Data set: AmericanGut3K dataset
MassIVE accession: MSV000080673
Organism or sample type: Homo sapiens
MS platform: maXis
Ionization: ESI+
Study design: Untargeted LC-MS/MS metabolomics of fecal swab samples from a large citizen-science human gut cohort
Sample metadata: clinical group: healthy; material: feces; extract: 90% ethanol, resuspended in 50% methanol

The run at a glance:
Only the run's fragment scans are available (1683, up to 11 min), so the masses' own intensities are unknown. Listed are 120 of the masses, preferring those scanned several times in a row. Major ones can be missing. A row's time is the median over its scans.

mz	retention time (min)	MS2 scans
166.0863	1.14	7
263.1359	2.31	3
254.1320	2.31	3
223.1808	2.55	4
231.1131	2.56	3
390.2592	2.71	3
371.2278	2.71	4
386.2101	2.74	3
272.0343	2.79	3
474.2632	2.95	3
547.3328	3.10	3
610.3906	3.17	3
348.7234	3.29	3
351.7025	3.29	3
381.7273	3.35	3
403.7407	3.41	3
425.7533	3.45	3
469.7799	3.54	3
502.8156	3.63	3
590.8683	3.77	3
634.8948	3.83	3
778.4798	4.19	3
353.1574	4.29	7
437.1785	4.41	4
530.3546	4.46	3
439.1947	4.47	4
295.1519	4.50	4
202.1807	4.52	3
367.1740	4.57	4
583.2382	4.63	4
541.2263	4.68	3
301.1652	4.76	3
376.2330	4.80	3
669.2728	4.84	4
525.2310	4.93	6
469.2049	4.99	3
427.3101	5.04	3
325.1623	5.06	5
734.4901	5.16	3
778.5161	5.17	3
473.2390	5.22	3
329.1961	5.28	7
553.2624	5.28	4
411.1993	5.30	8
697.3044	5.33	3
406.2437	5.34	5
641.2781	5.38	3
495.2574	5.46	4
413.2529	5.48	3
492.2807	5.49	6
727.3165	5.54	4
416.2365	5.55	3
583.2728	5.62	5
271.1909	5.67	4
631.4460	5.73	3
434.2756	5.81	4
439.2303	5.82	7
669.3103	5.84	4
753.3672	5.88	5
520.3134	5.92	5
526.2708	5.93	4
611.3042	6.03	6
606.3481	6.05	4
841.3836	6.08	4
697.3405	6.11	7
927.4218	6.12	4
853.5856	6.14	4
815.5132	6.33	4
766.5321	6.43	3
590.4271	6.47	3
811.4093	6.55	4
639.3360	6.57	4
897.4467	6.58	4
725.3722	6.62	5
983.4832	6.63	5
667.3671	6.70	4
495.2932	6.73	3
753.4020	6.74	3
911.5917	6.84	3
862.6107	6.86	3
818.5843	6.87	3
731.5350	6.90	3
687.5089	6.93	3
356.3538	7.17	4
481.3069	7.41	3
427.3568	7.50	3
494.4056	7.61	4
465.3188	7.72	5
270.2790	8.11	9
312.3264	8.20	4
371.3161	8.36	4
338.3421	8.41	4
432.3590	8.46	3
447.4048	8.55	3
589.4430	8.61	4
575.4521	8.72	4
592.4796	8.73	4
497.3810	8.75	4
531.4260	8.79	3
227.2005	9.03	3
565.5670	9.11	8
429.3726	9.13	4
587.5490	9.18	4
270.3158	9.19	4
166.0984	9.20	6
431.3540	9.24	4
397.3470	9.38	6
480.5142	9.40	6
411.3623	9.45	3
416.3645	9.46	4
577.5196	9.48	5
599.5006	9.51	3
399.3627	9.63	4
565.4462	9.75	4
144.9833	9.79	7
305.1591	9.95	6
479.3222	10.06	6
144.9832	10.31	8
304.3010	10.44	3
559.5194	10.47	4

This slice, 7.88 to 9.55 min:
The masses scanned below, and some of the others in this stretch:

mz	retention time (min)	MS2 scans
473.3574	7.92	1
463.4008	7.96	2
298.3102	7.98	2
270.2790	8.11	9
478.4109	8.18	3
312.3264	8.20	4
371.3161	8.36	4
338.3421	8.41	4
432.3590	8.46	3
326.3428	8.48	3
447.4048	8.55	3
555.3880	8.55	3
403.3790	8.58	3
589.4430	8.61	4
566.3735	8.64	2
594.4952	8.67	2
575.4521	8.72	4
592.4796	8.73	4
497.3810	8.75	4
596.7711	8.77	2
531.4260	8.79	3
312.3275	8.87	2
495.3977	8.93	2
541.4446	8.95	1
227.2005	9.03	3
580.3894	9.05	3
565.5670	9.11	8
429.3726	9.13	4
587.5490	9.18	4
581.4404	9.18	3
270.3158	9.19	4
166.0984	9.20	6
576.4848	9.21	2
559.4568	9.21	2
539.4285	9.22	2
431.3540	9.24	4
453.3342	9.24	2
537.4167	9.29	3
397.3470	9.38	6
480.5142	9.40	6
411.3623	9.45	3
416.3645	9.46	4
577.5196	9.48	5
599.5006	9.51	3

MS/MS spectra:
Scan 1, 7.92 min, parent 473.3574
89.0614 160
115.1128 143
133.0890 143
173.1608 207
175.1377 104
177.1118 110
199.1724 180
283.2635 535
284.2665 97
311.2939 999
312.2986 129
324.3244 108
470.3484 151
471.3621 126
Unknown.

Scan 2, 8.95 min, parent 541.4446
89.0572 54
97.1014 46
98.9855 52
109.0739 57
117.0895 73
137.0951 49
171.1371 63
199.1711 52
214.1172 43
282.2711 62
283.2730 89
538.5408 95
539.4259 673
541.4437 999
Low-mass fragments fit 97.1014 C7H13+.

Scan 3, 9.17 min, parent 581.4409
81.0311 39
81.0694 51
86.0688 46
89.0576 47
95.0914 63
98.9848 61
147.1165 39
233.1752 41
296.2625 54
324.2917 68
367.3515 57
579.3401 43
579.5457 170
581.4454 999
Low-mass fragments fit 147.1165 C11H15+, 81.0694 C6H9+.

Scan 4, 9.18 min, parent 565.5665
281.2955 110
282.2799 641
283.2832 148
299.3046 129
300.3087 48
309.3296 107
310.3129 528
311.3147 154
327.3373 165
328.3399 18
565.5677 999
[M+H]+ of C36H72N2O2; probably N-[2-(hexadecanoylamino)ethyl]octadecanamide, CCCCCCCCCCCCCCCCCC(=O)NCCNC(=O)CCCCCCCCCCCCCCC or a near isomer. Confidence 0.74. Likely class: Fatty Acyls. A better scan would help confirm this.
Assigned peaks: 281.2955: C18H37N2+; 282.2799: C18H36NO+; 299.3046: C18H39N2O+; 327.3373: C20H43N2O+; 565.5677: precursor

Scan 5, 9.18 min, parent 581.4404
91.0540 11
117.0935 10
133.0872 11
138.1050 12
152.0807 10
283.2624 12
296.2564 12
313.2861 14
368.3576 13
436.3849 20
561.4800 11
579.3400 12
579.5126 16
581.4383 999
Ion formula probably C32H62NaO7+. A better scan would help confirm this.

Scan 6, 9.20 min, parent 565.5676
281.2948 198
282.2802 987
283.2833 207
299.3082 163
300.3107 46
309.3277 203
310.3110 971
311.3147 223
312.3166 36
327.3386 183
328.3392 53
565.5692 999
[M+H]+ of C36H72N2O2; probably N-[2-(hexadecanoylamino)ethyl]octadecanamide, CCCCCCCCCCCCCCCCCC(=O)NCCNC(=O)CCCCCCCCCCCCCCC or a near isomer. Confidence 0.74. Likely class: Fatty Acyls. A better scan would help confirm this.
Assigned peaks: 281.2948: C18H37N2+; 282.2802: C18H36NO+; 309.3277: C20H41N2+; 310.3110: C20H40NO+; 565.5692: precursor

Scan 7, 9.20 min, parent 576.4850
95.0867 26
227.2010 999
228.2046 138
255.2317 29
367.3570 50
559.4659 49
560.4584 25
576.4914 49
Ion formula probably C32H66NO7+. This ion alone may not settle the call. Confidence 0.70.
Assigned peaks: 227.2010: C14H27O2+; 367.3570: C24H47O2+

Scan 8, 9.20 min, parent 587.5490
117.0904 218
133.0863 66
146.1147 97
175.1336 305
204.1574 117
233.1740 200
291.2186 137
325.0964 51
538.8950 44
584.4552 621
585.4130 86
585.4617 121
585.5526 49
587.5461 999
Appears at about the same time as scan 4, and the two masses fit one molecule, C36H72N2O2, as [M+H]+ there and [M+Na]+ here. Without that clue: Unknown.

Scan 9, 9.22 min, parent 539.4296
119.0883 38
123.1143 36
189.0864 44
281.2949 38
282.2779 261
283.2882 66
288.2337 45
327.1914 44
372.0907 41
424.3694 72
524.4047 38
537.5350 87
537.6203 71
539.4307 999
Ion formula probably C30H60NaO6+. This ion alone may not settle the call.

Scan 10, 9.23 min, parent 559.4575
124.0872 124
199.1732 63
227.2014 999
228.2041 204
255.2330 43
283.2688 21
[M+H]+ of C32H62O7; a weak lead is CCCCCCCCCCCC(=O)OCCOCCOCCOCCOC(=O)CCCCCCCCCCC or something close to it. Confidence 0.68.
Assigned peaks: 227.2014: C14H27O2+

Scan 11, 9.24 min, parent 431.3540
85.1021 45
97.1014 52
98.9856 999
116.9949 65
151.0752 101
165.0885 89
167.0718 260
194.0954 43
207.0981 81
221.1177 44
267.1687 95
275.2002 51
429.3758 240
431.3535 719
The ion is C28H47O3+. A better scan would help confirm this. Some main peaks are unassigned, so the spectrum may be mixed.

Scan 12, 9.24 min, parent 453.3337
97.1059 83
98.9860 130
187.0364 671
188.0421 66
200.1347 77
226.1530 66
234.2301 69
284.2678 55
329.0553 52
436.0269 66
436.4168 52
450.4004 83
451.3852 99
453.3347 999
The ion is C30H45O3+. A better scan would help confirm this.

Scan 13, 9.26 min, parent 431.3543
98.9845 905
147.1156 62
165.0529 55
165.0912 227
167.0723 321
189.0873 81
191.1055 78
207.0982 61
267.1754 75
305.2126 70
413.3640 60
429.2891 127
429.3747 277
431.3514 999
Ion formula probably C28H47O3+. A better scan would help confirm this. Some main peaks are unassigned, so the spectrum may be mixed.

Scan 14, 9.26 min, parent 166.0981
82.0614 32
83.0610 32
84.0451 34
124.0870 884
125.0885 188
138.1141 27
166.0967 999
Ion C8H12N3O+, likely [M+H]+ of C8H11N3O; structure open. Confidence 0.81.
Assigned peaks: 124.0870: C6H10N3+ (C2H2O lost); 166.0967: precursor
Ranked candidates for C8H11N3O [M+H]+: N-(2,4-diaminophenyl)acetamide, CC(=O)Nc1ccc(N)cc1N (0.06); CC(=O)Nc1ccc(C)c(N)n1 (in silico) (0.05); CC(=O)Nc1nc(N)ccc1C (in silico) (0.04); CC(=O)Nc1cc(C)cc(N)n1 (in silico) (0.04); something else (0.81)

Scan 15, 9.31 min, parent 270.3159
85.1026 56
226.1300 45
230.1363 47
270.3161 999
The ion is C18H40N+. A better scan would help confirm this.

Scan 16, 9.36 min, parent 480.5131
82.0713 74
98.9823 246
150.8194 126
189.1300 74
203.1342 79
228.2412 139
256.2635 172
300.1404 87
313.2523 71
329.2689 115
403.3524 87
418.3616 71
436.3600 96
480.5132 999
Ion formula probably C32H66NO+. A better scan would help confirm this.

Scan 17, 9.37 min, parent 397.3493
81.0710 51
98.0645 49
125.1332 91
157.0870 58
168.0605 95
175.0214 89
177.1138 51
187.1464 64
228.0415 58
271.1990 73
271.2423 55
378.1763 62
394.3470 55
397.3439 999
Ion formula probably C28H45O+. A better scan would help confirm this.

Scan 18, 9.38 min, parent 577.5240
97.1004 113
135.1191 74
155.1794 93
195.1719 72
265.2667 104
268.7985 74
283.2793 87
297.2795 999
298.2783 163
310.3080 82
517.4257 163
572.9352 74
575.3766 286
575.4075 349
Low-mass fragments fit 155.1794 C11H23+, 97.1004 C7H13+.

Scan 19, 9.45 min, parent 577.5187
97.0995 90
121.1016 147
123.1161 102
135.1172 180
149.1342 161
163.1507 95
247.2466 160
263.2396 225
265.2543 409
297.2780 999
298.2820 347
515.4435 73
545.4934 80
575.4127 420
Ion formula probably C37H69O4+. The call may need more than this one scan.

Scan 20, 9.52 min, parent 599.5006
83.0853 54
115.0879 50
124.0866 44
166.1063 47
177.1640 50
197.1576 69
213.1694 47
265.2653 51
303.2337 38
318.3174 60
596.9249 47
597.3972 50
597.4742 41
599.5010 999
The ion is C37H68NaO4+. This ion alone may not settle the call.

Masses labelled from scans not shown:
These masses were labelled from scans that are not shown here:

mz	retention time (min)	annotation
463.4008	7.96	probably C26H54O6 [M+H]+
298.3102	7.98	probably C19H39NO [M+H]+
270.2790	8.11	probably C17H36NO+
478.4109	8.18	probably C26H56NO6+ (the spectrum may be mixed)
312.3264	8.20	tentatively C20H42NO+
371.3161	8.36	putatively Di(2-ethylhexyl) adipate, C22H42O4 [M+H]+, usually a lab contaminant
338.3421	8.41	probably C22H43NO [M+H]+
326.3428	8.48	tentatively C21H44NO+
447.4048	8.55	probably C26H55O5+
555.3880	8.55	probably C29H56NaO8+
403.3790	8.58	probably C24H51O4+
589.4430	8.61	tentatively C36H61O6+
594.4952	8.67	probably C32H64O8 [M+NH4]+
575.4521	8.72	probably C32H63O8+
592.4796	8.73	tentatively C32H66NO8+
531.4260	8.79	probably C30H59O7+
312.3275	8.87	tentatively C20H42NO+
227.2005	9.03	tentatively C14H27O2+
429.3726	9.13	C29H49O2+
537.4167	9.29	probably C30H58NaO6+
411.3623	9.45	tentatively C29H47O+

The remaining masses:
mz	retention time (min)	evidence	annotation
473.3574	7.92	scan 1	unlabelled
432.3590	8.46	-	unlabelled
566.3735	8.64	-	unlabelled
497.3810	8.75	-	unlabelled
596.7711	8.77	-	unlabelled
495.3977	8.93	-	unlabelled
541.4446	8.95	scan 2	unlabelled
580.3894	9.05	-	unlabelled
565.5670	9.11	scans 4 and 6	likely N-[2-(hexadecanoylamino)ethyl]octadecanamide or an isomer, C36H72N2O2 [M+H]+, usually a lab contaminant
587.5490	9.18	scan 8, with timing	probably [M+Na]+ of the molecule that gives 565.5670 (likely N-[2-(hexadecanoylamino)ethyl]octadecanamide or an isomer), usually a lab contaminant
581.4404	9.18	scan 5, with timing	probably [M+Na]+ of the molecule that gives 559.4568 (C32H62O7), usually a lab contaminant
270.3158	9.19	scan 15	probably C18H40N+
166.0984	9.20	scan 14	probably C8H11N3O [M+H]+
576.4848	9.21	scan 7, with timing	probably [M+NH4]+ of the molecule that gives 559.4568 (C32H62O7), usually a lab contaminant
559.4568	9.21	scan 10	tentatively CCCCCCCCCCCC(=O)OCCOCCOCCOCCOC(=O)CCCCCCCCCCC or an isomer, C32H62O7 [M+H]+, usually a lab contaminant
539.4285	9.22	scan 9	tentatively C30H60NaO6+
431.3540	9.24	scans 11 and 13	probably C28H47O3+ (the spectrum may be mixed)
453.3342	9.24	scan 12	probably C30H45O3+
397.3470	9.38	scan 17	tentatively C28H45O+
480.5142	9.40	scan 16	tentatively C32H66NO+
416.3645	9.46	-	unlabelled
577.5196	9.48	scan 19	tentatively C37H69O4+
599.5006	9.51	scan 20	probably C37H68NaO4+

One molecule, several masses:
- At 9.11 min, 2 masses probably come from one molecule, likely N-[2-(hexadecanoylamino)ethyl]octadecanamide or an isomer (C36H72N2O2), usually a lab contaminant: 565.5670 [M+H]+ and 587.5490 [M+Na]+.
- At 9.21 min, 3 masses probably come from one molecule, tentatively CCCCCCCCCCCC(=O)OCCOCCOCCOCCOC(=O)CCCCCCCCCCC or an isomer (C32H62O7), usually a lab contaminant: 559.4568 [M+H]+, 581.4404 [M+Na]+ and 576.4848 [M+NH4]+.